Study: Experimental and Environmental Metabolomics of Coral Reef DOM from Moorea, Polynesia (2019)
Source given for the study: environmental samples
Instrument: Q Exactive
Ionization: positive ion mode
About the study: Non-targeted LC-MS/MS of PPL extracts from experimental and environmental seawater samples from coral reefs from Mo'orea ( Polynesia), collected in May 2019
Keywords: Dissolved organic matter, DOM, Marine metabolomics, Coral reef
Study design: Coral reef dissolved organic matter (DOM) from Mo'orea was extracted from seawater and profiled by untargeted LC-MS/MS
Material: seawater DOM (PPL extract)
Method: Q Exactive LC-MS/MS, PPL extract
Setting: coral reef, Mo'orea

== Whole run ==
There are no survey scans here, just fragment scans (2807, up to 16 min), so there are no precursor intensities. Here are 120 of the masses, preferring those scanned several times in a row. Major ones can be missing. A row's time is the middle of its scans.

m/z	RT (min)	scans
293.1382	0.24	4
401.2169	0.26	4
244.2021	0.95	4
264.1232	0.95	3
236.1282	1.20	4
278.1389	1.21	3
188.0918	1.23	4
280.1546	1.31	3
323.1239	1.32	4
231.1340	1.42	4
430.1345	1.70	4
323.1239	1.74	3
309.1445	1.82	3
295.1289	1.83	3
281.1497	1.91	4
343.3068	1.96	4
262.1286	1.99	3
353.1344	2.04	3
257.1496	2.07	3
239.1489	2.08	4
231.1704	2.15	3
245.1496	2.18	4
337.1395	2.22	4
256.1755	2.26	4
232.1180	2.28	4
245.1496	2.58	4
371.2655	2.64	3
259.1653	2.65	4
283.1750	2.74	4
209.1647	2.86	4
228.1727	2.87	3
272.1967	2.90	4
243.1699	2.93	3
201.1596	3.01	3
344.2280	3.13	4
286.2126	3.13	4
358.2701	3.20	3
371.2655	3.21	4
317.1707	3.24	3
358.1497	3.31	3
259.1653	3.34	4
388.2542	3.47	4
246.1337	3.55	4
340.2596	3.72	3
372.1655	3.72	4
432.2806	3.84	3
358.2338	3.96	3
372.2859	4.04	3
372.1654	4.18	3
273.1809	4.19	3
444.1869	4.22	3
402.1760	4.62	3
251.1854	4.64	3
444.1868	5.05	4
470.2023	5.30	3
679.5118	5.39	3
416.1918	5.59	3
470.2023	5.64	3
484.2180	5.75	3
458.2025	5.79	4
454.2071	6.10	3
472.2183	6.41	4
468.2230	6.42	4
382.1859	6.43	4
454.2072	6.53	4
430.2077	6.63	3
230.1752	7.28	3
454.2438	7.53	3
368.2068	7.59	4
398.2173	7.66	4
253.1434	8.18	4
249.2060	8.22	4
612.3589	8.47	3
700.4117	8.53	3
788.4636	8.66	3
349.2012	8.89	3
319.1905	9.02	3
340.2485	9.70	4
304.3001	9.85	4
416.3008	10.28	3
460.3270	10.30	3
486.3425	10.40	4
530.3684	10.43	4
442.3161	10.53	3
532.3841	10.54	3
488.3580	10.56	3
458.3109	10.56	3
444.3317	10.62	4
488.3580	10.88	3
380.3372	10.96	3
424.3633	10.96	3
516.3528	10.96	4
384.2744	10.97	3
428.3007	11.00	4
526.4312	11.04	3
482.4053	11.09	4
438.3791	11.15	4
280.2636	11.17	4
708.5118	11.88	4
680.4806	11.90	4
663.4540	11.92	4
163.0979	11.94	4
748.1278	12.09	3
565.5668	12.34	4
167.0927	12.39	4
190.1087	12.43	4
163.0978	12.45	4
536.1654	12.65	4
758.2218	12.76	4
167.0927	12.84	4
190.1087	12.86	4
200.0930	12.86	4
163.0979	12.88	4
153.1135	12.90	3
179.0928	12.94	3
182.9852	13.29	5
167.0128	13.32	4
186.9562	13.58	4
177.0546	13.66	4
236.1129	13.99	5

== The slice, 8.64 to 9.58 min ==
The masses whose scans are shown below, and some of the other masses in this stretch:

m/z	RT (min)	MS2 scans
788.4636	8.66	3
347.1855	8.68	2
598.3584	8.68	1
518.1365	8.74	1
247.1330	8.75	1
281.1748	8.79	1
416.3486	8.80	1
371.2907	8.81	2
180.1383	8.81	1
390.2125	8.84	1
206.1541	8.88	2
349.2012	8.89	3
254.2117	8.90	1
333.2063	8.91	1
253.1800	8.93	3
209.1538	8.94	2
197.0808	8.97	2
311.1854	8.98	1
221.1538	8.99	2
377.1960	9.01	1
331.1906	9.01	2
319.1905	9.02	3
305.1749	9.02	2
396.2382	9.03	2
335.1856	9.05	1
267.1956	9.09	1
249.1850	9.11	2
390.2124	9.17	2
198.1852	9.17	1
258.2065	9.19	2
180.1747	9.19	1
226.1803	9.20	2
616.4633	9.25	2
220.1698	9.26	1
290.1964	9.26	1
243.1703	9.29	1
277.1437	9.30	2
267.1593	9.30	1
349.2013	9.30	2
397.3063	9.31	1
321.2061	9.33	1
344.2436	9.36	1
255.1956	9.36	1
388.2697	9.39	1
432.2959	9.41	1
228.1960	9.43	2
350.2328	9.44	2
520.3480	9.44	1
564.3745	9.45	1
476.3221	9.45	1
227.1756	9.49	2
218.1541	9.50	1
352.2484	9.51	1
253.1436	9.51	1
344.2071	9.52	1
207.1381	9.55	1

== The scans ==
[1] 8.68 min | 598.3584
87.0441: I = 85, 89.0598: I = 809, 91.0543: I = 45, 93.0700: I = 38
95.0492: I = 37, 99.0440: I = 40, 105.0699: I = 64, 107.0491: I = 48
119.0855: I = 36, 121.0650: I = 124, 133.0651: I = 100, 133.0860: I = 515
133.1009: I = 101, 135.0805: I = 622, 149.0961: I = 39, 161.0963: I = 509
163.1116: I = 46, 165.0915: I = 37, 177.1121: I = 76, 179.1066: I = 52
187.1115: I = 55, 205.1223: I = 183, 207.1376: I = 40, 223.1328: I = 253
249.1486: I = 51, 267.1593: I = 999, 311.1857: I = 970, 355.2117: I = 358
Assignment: [M+NH4]+ of C31H48O10; a weak lead is CC(C)(c1ccc(OCCOCCOCCOCCO)cc1)c1ccc(OCCOCCOCCOCCO)cc1 or something close to it. Confidence 0.51.
Ranked candidates for C31H48O10 [M+NH4]+: CC(C)(c1ccc(OCCOCCOCCOCCO)cc1)c1ccc(OCCOCCOCCOCCO)cc1 0.37; CCC(c1ccc(OCCOCCOCCOCCO)cc1)c1ccc(OCCOCCOCCOCCO)cc1 0.07; CC(C)(c1ccc(OCCOCCOCCO)cc1)c1ccc(OCCOCCOCCOCCO)c(CCO)c1 0.03; none of these 0.53
Fragment ions: 87.0441 = C4H7O2+; 89.0598 = C4H9O2+; 91.0543 = C7H7+; 105.0699 = C8H9+; 107.0491 = C7H7O+; 121.0650 = C8H9O+; 133.0651 = C9H9O+; 133.0860 = C6H13O3+; 133.1009 = C10H13+; 135.0805 = C9H11O+; 161.0963 = C11H13O+; 163.1116 = C11H15O+; 177.1121 = C8H17O4+; 179.1066 = C11H15O2+; 187.1115 = C13H15O+; 205.1223 = C13H17O2+; 223.1328 = C13H19O3+; 249.1486 = C15H21O3+; 267.1593 = C15H23O4+; 311.1857 = C17H27O5+; 355.2117 = C19H31O6+

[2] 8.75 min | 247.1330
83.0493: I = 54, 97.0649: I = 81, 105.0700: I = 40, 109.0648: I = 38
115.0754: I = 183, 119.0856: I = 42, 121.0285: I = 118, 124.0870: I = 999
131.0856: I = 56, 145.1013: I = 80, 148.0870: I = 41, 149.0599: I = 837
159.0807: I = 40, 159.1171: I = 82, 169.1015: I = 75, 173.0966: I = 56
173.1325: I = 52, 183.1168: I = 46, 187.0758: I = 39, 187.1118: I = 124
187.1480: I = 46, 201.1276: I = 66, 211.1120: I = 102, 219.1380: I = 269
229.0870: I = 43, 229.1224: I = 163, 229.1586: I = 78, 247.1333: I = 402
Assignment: Composition C15H19O3+; not identified further. Confidence 1.00.
Fragment ions: 83.0493 = C5H7O+; 97.0649 = C6H9O+; 105.0700 = C8H9+; 115.0754 = C6H11O2+; 119.0856 = C9H11+; 121.0285 = C7H5O2+; 131.0856 = C10H11+; 145.1013 = C11H13+; 149.0599 = C9H9O2+ loss of C6H10O; 159.1171 = C12H15+ loss of C3H4O3; 169.1015 = C13H13+ loss of C2H6O3; 173.0966 = C12H13O+ loss of C3H6O2; 173.1325 = C13H17+ loss of C2H2O3; 183.1168 = C14H15+ loss of CH2O2 + H2O; 187.1118 = C13H15O+ loss of C2H4O2; 201.1276 = C14H17O+ loss of CH2O2; 211.1120 = C15H15O+ loss of 2 H2O; 219.1380 = C14H19O2+ loss of CO; 229.1224 = C15H17O2+ loss of H2O; 247.1333 = C15H19O3+ (precursor)

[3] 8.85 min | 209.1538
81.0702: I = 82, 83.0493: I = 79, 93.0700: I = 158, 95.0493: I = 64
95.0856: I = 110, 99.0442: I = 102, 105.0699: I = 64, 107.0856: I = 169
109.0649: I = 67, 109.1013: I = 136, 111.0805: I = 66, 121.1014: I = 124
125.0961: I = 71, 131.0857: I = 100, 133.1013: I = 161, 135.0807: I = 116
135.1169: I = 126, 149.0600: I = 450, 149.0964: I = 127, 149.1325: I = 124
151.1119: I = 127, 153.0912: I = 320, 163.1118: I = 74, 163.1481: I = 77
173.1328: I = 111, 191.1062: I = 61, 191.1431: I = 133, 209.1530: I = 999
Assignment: Ion C13H21O2+, likely [M+H]+ of C13H20O2; structure open. Confidence 0.80.
Ranked candidates for C13H20O2 [M+H]+: CC(=O)C=CC12OC1(C)CCCC2(C)C 0.12; CC1=CC(=O)CC(C)(C)C1C=CC(C)O 0.06; none of these 0.82
Fragment ions: 81.0702 = C6H9+; 83.0493 = C5H7O+; 93.0700 = C7H9+; 95.0493 = C6H7O+; 95.0856 = C7H11+; 99.0442 = C5H7O2+; 105.0699 = C8H9+; 107.0856 = C8H11+; 109.0649 = C7H9O+; 109.1013 = C8H13+; 111.0805 = C7H11O+ loss of C6H10O; 121.1014 = C9H13+ loss of C4H8O2; 125.0961 = C8H13O+ loss of C5H8O; 131.0857 = C10H11+; 133.1013 = C10H13+ loss of C3H8O2; 135.0807 = C9H11O+ loss of C4H10O; 135.1169 = C10H15+ loss of C3H6O2; 149.0964 = C10H13O+ loss of C3H8O; 149.1325 = C11H17+ loss of C2H4O2; 151.1119 = C10H15O+ loss of C3H6O; 153.0912 = C9H13O2+ loss of C4H8; 163.1118 = C11H15O+ loss of C2H6O; 163.1481 = C12H19+ loss of CH2O2; 173.1328 = C13H17+ loss of 2 H2O; 191.1431 = C13H19O+ loss of H2O; 209.1530 = C13H21O2+ (precursor)

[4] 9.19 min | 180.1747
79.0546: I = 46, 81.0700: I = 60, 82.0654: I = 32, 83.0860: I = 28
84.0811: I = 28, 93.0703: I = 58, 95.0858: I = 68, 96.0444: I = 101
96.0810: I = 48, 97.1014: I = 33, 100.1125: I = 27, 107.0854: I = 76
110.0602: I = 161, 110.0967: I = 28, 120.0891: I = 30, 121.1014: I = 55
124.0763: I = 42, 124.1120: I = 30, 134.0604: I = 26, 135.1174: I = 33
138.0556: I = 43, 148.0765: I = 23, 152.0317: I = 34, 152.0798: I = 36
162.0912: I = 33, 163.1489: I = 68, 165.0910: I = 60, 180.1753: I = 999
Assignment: Composition C12H22N+; not identified further. Confidence 0.99.
Fragment ions: 79.0546 = C6H7+; 81.0700 = C6H9+ loss of C6H13N; 82.0654 = C5H8N+ loss of C7H14; 83.0860 = C6H11+ loss of C6H11N; 84.0811 = C5H10N+ loss of C7H12; 93.0703 = C7H9+ loss of C5H13N; 95.0858 = C7H11+ loss of C5H11N; 96.0810 = C6H10N+ loss of C6H12; 97.1014 = C7H13+ loss of C5H9N; 100.1125 = C6H14N+ loss of C6H8; 107.0854 = C8H11+ loss of C4H11N; 110.0967 = C7H12N+ loss of C5H10; 121.1014 = C9H13+ loss of C3H9N; 124.1120 = C8H14N+ loss of C4H8; 135.1174 = C10H15+ loss of C2H7N; 163.1489 = C12H19+ loss of NH3; 180.1753 = C12H22N+ (precursor)

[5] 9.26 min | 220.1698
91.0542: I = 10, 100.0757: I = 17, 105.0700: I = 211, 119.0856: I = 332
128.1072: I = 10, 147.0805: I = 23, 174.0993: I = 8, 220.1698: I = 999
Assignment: Composition C14H22NO+; not identified further. Confidence 1.00.
Fragment ions: 100.0757 = C5H10NO+; 105.0700 = C8H9+; 119.0856 = C9H11+; 147.0805 = C10H11O+ loss of C4H11N; 220.1698 = C14H22NO+ (precursor)

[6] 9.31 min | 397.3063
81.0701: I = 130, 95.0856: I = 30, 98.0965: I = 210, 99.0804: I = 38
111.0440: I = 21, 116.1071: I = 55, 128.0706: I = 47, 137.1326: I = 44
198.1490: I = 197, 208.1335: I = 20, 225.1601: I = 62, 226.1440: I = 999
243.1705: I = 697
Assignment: Ion C22H41N2O4+, likely [M+H]+ of C22H40N2O4; structure open. Confidence 0.87.
Fragment ions: 81.0701 = C6H9+; 98.0965 = C6H12N+; 116.1071 = C6H14NO+; 128.0706 = C6H10NO2+; 137.1326 = C10H17+; 198.1490 = C11H20NO2+; 225.1601 = C12H21N2O2+; 226.1440 = C12H20NO3+; 243.1705 = C12H23N2O3+

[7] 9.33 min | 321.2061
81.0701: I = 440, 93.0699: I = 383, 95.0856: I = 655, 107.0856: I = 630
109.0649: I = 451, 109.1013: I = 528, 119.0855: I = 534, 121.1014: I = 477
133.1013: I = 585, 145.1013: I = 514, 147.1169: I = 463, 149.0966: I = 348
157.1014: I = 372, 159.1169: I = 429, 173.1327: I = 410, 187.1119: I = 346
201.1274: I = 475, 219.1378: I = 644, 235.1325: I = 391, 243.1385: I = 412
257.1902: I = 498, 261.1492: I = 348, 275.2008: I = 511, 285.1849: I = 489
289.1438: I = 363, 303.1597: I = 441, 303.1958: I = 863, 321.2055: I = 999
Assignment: Composition C19H29O4+; not identified further. Confidence 1.00.
Fragment ions: 81.0701 = C6H9+; 93.0699 = C7H9+; 95.0856 = C7H11+; 107.0856 = C8H11+; 109.0649 = C7H9O+; 109.1013 = C8H13+; 119.0855 = C9H11+; 121.1014 = C9H13+; 133.1013 = C10H13+; 145.1013 = C11H13+; 147.1169 = C11H15+; 149.0966 = C10H13O+; 157.1014 = C12H13+; 159.1169 = C12H15+; 173.1327 = C13H17+; 187.1119 = C13H15O+; 201.1274 = C14H17O+; 219.1378 = C14H19O2+; 235.1325 = C14H19O3+ loss of C5H10O; 243.1385 = C16H19O2+; 257.1902 = C18H25O+ loss of CH2O2 + H2O; 261.1492 = C16H21O3+ loss of C3H8O; 275.2008 = C18H27O2+ loss of CH2O2; 285.1849 = C19H25O2+ loss of 2 H2O; 303.1958 = C19H27O3+ loss of H2O; 321.2055 = C19H29O4+ (precursor)

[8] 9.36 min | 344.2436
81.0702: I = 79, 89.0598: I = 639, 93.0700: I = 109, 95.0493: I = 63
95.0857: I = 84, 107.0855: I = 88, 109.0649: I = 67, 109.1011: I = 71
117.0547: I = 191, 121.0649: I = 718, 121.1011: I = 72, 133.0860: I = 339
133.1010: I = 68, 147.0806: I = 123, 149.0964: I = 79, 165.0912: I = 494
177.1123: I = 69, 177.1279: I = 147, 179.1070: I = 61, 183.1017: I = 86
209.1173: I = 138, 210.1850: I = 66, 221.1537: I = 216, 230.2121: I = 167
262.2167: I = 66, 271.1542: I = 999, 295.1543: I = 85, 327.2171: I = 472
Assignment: Composition C18H34NO5+; not identified further. Confidence 1.00.
Fragment ions: 81.0702 = C6H9+; 93.0700 = C7H9+; 95.0493 = C6H7O+; 95.0857 = C7H11+; 107.0855 = C8H11+; 109.0649 = C7H9O+; 109.1011 = C8H13+; 117.0547 = C5H9O3+; 121.0649 = C8H9O+; 121.1011 = C9H13+; 133.1010 = C10H13+; 147.0806 = C10H11O+; 149.0964 = C10H13O+; 165.0912 = C10H13O2+; 177.1279 = C12H17O+; 179.1070 = C11H15O2+; 183.1017 = C10H15O3+; 210.1850 = C13H24NO+; 230.2121 = C13H28NO2+; 262.2167 = C17H28NO+; 271.1542 = C14H23O5+ loss of C4H11N; 327.2171 = C18H31O5+ loss of NH3

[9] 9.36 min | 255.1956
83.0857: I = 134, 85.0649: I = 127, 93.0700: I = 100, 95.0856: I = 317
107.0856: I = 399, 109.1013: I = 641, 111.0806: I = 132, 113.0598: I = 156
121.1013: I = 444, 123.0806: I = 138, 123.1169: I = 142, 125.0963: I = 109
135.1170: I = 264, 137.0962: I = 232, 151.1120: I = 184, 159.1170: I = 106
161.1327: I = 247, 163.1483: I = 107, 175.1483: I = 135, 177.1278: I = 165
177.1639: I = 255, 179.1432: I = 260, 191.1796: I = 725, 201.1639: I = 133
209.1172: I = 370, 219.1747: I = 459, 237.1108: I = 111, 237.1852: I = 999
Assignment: Composition C15H27O3+; not identified further. Confidence 1.00.
Fragment ions: 83.0857 = C6H11+; 85.0649 = C5H9O+; 93.0700 = C7H9+; 95.0856 = C7H11+; 107.0856 = C8H11+; 109.1013 = C8H13+; 111.0806 = C7H11O+; 113.0598 = C6H9O2+; 121.1013 = C9H13+; 123.0806 = C8H11O+; 123.1169 = C9H15+; 125.0963 = C8H13O+; 135.1170 = C10H15+; 137.0962 = C9H13O+; 151.1120 = C10H15O+; 159.1170 = C12H15+; 161.1327 = C12H17+; 163.1483 = C12H19+ loss of C3H8O3; 175.1483 = C13H19+; 177.1278 = C12H17O+; 177.1639 = C13H21+ loss of C2H6O3; 179.1432 = C12H19O+ loss of C3H8O2; 191.1796 = C14H23+ loss of CH2O2 + H2O; 201.1639 = C15H21+ loss of 3 H2O; 219.1747 = C15H23O+ loss of 2 H2O; 237.1852 = C15H25O2+ loss of H2O

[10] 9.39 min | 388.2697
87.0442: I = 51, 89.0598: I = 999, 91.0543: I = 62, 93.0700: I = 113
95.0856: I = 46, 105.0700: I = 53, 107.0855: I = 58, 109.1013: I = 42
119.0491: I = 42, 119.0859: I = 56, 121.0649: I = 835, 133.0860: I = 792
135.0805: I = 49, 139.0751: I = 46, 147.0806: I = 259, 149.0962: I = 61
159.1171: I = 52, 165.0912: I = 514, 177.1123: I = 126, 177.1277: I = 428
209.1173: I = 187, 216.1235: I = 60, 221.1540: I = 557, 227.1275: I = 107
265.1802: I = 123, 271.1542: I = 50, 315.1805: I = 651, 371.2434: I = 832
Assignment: Ion C20H38NO6+, likely [M+NH4]+ of C20H34O6; structure open. Confidence 1.00.
Ranked candidates for C20H34O6 [M+NH4]+: CC(C)(C)c1ccc(OCCOCCOCCOCCOCCO)cc1 (in silico) 0.16; none of these 0.84
Fragment ions: 87.0442 = C4H7O2+; 89.0598 = C4H9O2+; 91.0543 = C7H7+; 93.0700 = C7H9+; 95.0856 = C7H11+; 105.0700 = C8H9+; 107.0855 = C8H11+; 109.1013 = C8H13+; 119.0491 = C8H7O+; 119.0859 = C9H11+; 121.0649 = C8H9O+; 133.0860 = C6H13O3+; 135.0805 = C9H11O+; 139.0751 = C8H11O2+; 147.0806 = C10H11O+; 149.0962 = C10H13O+; 159.1171 = C12H15+; 165.0912 = C10H13O2+; 177.1123 = C8H17O4+; 177.1277 = C12H17O+; 209.1173 = C12H17O3+; 216.1235 = C10H18NO4+; 227.1275 = C12H19O4+; 271.1542 = C14H23O5+; 315.1805 = C16H27O6+ loss of C4H11N; 371.2434 = C20H35O6+ loss of NH3

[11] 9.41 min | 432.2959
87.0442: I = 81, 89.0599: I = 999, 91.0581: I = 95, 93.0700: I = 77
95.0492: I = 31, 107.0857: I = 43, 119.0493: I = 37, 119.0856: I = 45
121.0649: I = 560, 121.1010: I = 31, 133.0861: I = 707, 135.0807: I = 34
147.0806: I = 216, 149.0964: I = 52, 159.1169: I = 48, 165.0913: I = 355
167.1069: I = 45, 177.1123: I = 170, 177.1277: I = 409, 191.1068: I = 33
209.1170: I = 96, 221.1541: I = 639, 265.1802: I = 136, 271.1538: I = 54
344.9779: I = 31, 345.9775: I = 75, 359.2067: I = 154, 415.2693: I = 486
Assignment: Ion C22H42NO7+, likely [M+NH4]+ of C22H38O7; structure open. Confidence 1.00.
Ranked candidates for C22H38O7 [M+NH4]+: CC(C)(C)c1ccc(OCCOCCOCCOCCOCCOCCO)cc1 (in silico) 0.13; none of these 0.87
Fragment ions: 87.0442 = C4H7O2+; 89.0599 = C4H9O2+; 93.0700 = C7H9+; 107.0857 = C8H11+; 119.0856 = C9H11+; 121.0649 = C8H9O+; 133.0861 = C6H13O3+; 147.0806 = C10H11O+; 149.0964 = C10H13O+; 159.1169 = C12H15+; 165.0913 = C10H13O2+; 167.1069 = C10H15O2+; 177.1123 = C8H17O4+; 177.1277 = C12H17O+; 209.1170 = C12H17O3+; 221.1541 = C14H21O2+; 271.1538 = C14H23O5+; 359.2067 = C18H31O7+ loss of C4H11N; 415.2693 = C22H39O7+ loss of NH3

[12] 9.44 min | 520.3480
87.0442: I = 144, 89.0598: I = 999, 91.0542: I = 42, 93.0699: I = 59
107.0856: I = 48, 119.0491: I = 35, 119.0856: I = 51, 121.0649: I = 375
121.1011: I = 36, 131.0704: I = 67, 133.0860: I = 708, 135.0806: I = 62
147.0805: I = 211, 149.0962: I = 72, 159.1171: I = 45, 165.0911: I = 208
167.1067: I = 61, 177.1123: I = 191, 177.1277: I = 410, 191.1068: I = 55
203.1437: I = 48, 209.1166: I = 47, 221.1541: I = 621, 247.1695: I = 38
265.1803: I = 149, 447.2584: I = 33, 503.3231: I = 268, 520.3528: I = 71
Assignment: Ion C26H50NO9+, likely [M+NH4]+ of C26H46O9; structure open. Confidence 0.99.
Fragment ions: 87.0442 = C4H7O2+; 89.0598 = C4H9O2+; 91.0542 = C7H7+; 93.0699 = C7H9+; 107.0856 = C8H11+; 119.0856 = C9H11+; 121.0649 = C8H9O+; 131.0704 = C6H11O3+; 133.0860 = C6H13O3+; 135.0806 = C9H11O+; 147.0805 = C10H11O+; 149.0962 = C10H13O+; 159.1171 = C12H15+; 165.0911 = C10H13O2+; 167.1067 = C10H15O2+; 177.1123 = C8H17O4+; 177.1277 = C12H17O+; 191.1068 = C12H15O2+; 203.1437 = C14H19O+; 209.1166 = C12H17O3+; 221.1541 = C14H21O2+; 265.1803 = C16H25O3+; 503.3231 = C26H47O9+ loss of NH3; 520.3528 = C26H50NO9+ (precursor)

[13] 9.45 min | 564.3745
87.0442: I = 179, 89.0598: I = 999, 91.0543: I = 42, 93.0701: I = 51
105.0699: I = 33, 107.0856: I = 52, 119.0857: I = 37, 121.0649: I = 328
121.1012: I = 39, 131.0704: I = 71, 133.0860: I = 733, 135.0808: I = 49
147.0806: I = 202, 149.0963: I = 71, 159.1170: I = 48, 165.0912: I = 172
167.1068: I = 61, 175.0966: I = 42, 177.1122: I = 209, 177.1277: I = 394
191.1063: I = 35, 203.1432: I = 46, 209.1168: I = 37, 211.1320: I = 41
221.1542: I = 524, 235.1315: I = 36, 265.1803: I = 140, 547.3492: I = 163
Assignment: Ion C28H54NO10+, likely [M+NH4]+ of C28H50O10; structure open. Confidence 0.97.
Ranked candidates for C28H50O10 [M+NH4]+: CC(C)(C)c1ccc(OCCOCCOCCOCCOCCOCCOCCOCCOCCO)cc1 (in silico) 0.14; none of these 0.86
Fragment ions: 87.0442 = C4H7O2+; 89.0598 = C4H9O2+; 91.0543 = C7H7+; 93.0701 = C7H9+; 107.0856 = C8H11+; 121.0649 = C8H9O+; 131.0704 = C6H11O3+; 133.0860 = C6H13O3+; 135.0808 = C9H11O+; 147.0806 = C10H11O+; 149.0963 = C10H13O+; 159.1170 = C12H15+; 165.0912 = C10H13O2+; 167.1068 = C10H15O2+; 175.0966 = C8H15O4+; 177.1122 = C8H17O4+; 177.1277 = C12H17O+; 203.1432 = C14H19O+; 221.1542 = C14H21O2+; 265.1803 = C16H25O3+; 547.3492 = C28H51O10+ loss of NH3

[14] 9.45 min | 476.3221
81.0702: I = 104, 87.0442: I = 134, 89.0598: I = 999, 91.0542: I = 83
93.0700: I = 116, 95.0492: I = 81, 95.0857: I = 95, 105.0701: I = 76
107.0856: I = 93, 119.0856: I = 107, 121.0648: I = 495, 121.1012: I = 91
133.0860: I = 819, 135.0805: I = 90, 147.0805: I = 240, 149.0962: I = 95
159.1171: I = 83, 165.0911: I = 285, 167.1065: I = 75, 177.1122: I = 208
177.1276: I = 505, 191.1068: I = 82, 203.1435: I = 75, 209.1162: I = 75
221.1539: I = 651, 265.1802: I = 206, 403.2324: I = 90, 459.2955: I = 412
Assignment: Ion C24H46NO8+, likely [M+NH4]+ of C24H42O8; structure open. Confidence 0.97.
Ranked candidates for C24H42O8 [M+NH4]+: CC(C)(C)c1ccc(OCCOCCOCCOCCOCCOCCOCCO)cc1 (in silico) 0.12; CCC(C)c1ccc(OCCOCCOCCOCCOCCOCCOCCO)cc1 (in silico) 0.03; none of these 0.85
Fragment ions: 81.0702 = C6H9+; 87.0442 = C4H7O2+; 89.0598 = C4H9O2+; 91.0542 = C7H7+; 93.0700 = C7H9+; 95.0492 = C6H7O+; 95.0857 = C7H11+; 105.0701 = C8H9+; 107.0856 = C8H11+; 119.0856 = C9H11+; 121.0648 = C8H9O+; 121.1012 = C9H13+; 133.0860 = C6H13O3+; 135.0805 = C9H11O+; 147.0805 = C10H11O+; 149.0962 = C10H13O+; 159.1171 = C12H15+; 165.0911 = C10H13O2+; 167.1065 = C10H15O2+; 177.1122 = C8H17O4+; 177.1276 = C12H17O+; 191.1068 = C12H15O2+; 203.1435 = C14H19O+; 221.1539 = C14H21O2+; 403.2324 = C20H35O8+ loss of C4H11N; 459.2955 = C24H43O8+ loss of NH3

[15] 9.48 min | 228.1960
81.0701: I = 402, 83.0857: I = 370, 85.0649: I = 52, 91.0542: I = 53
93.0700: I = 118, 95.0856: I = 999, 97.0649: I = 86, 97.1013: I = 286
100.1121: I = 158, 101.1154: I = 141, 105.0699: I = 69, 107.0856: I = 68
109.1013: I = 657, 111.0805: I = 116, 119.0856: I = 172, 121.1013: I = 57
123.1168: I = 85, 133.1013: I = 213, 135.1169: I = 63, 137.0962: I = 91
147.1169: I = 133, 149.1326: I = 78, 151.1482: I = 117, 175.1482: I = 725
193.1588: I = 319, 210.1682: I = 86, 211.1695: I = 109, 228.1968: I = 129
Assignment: Composition C13H26NO2+; not identified further. Confidence 1.00.
Fragment ions: 81.0701 = C6H9+; 83.0857 = C6H11+; 85.0649 = C5H9O+; 91.0542 = C7H7+; 93.0700 = C7H9+; 95.0856 = C7H11+; 97.0649 = C6H9O+; 97.1013 = C7H13+; 100.1121 = C6H14N+; 105.0699 = C8H9+; 107.0856 = C8H11+; 109.1013 = C8H13+; 111.0805 = C7H11O+; 119.0856 = C9H11+; 121.1013 = C9H13+; 123.1168 = C9H15+; 133.1013 = C10H13+; 135.1169 = C10H15+; 147.1169 = C11H15+; 149.1326 = C11H17+; 151.1482 = C11H19+ loss of C2H7NO2; 175.1482 = C13H19+ loss of 2 H2O + NH3; 193.1588 = C13H21O+ loss of H2O + NH3; 211.1695 = C13H23O2+ loss of NH3; 228.1968 = C13H26NO2+ (precursor)

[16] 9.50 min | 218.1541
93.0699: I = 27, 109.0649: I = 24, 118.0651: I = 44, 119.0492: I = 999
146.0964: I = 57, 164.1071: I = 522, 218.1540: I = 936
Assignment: Ion C14H20NO+, likely [M+H]+ of C14H19NO; structure open. Confidence 0.98. Class: Benzene and substituted derivatives.
Fragment ions: 118.0651 = C8H8N+; 119.0492 = C8H7O+ loss of C6H13N; 146.0964 = C10H12N+ loss of C4H8O; 164.1071 = C10H14NO+ loss of C4H6; 218.1540 = C14H20NO+ (precursor)

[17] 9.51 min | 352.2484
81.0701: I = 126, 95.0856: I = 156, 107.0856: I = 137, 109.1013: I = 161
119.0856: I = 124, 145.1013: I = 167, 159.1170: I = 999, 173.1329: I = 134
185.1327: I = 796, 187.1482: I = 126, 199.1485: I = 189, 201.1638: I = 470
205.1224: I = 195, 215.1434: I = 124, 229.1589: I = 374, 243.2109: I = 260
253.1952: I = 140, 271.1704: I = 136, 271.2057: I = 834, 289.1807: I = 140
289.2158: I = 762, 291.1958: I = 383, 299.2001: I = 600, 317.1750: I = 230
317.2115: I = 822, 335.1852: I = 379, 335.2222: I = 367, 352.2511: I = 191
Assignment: Ion C20H34NO4+, likely [M+NH4]+ of C20H30O4; structure open. Confidence 0.99.
Fragment ions: 81.0701 = C6H9+; 95.0856 = C7H11+; 107.0856 = C8H11+; 109.1013 = C8H13+; 119.0856 = C9H11+; 145.1013 = C11H13+; 159.1170 = C12H15+; 173.1329 = C13H17+; 185.1327 = C14H17+; 187.1482 = C14H19+; 201.1638 = C15H21+; 205.1224 = C13H17O2+; 243.2109 = C18H27+; 253.1952 = C19H25+; 271.1704 = C18H23O2+; 271.2057 = C19H27O+; 289.1807 = C18H25O3+; 289.2158 = C19H29O2+ loss of CH5NO2; 291.1958 = C18H27O3+ loss of C2H7NO; 299.2001 = C20H27O2+ loss of 2 H2O + NH3; 317.2115 = C20H29O3+ loss of H2O + NH3; 335.2222 = C20H31O4+ loss of NH3; 352.2511 = C20H34NO4+ (precursor)

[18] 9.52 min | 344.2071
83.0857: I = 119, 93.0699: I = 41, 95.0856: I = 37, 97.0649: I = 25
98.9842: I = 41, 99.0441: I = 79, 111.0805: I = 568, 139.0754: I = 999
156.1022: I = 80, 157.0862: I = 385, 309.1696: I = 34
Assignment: Ion C17H30NO6+, likely [M+NH4]+ of C17H26O6; structure open. Confidence 0.94.
Fragment ions: 83.0857 = C6H11+; 93.0699 = C7H9+; 99.0441 = C5H7O2+; 111.0805 = C7H11O+; 139.0754 = C8H11O2+; 156.1022 = C8H14NO2+; 157.0862 = C8H13O3+

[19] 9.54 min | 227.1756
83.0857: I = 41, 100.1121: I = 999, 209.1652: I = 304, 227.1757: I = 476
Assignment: Composition C12H23N2O2+; not identified further. Confidence 1.00.
Fragment ions: 83.0857 = C6H11+; 100.1121 = C6H14N+; 209.1652 = C12H21N2O+ loss of H2O; 227.1757 = C12H23N2O2+ (precursor)

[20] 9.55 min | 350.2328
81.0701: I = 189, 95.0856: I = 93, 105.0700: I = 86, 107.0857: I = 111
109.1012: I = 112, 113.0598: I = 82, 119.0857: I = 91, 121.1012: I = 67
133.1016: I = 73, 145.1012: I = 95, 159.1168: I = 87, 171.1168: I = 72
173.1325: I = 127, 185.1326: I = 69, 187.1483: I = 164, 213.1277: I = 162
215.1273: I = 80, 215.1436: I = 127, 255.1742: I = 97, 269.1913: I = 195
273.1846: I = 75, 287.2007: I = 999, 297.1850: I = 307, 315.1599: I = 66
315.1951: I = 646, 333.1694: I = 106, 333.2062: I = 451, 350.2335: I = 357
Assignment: Ion C20H32NO4+, likely [M+NH4]+ of C20H28O4; structure open. Confidence 0.98.
Fragment ions: 81.0701 = C6H9+; 95.0856 = C7H11+; 105.0700 = C8H9+; 107.0857 = C8H11+; 109.1012 = C8H13+; 113.0598 = C6H9O2+; 119.0857 = C9H11+; 121.1012 = C9H13+; 133.1016 = C10H13+; 145.1012 = C11H13+; 159.1168 = C12H15+; 171.1168 = C13H15+; 173.1325 = C13H17+; 185.1326 = C14H17+; 187.1483 = C14H19+; 215.1273 = C11H19O4+; 215.1436 = C15H19O+; 255.1742 = C18H23O+; 273.1846 = C18H25O2+ loss of C2H7NO2; 287.2007 = C19H27O2+ loss of CH5NO2; 297.1850 = C20H25O2+ loss of 2 H2O + NH3; 315.1951 = C20H27O3+ loss of H2O + NH3; 333.2062 = C20H29O4+ loss of NH3; 350.2335 = C20H32NO4+ (precursor)

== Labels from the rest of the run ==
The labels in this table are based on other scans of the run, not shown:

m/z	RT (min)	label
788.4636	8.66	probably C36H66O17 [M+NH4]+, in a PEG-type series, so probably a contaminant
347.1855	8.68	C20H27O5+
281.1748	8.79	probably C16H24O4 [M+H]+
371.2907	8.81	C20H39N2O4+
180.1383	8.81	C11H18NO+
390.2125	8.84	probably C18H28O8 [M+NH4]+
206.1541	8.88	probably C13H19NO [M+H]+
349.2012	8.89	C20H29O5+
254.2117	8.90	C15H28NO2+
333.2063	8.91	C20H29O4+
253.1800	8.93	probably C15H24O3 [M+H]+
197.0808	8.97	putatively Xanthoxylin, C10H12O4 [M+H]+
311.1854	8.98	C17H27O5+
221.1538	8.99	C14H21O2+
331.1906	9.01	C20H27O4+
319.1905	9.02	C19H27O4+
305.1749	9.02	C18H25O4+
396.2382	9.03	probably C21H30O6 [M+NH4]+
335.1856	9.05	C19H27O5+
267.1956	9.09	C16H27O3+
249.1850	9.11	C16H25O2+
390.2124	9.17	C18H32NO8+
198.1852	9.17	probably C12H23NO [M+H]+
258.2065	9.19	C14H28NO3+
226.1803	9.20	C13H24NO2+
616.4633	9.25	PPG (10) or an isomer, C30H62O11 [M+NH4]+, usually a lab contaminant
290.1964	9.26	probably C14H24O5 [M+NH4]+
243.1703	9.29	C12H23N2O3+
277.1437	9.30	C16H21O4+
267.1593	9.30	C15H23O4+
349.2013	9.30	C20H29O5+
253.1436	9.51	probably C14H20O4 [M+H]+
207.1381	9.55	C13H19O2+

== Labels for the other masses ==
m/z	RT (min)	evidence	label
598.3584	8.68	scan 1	tentatively CC(C)(c1ccc(OCCOCCOCCOCCO)cc1)c1ccc(OCCOCCOCCOCCO)cc1 or an isomer, C31H48O10 [M+NH4]+, usually a lab contaminant
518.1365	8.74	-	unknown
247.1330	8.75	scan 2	C15H19O3+
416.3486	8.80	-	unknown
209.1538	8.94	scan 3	probably C13H20O2 [M+H]+
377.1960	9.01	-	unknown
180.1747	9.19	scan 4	C12H22N+
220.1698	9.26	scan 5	C14H22NO+
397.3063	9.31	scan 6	probably C22H40N2O4 [M+H]+
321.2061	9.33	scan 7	C19H29O4+
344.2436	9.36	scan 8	C18H34NO5+, in a PEG-type series, so probably a contaminant
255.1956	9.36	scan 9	C15H27O3+
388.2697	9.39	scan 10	probably C20H34O6 [M+NH4]+, in a PEG-type series, so probably a contaminant
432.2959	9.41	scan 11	probably C22H38O7 [M+NH4]+, in a PEG-type series, so probably a contaminant
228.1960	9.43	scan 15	C13H26NO2+
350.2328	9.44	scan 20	probably C20H28O4 [M+NH4]+
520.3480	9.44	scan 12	probably C26H46O9 [M+NH4]+, in a PEG-type series, so probably a contaminant
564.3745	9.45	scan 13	probably C28H50O10 [M+NH4]+, in a PEG-type series, so probably a contaminant
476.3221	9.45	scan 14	probably C24H42O8 [M+NH4]+, in a PEG-type series, so probably a contaminant
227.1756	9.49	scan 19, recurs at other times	C12H23N2O2+ (perhaps background, or a peak's tail)
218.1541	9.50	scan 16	probably C14H19NO [M+H]+
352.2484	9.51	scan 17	probably C20H30O4 [M+NH4]+
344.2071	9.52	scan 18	probably C17H26O6 [M+NH4]+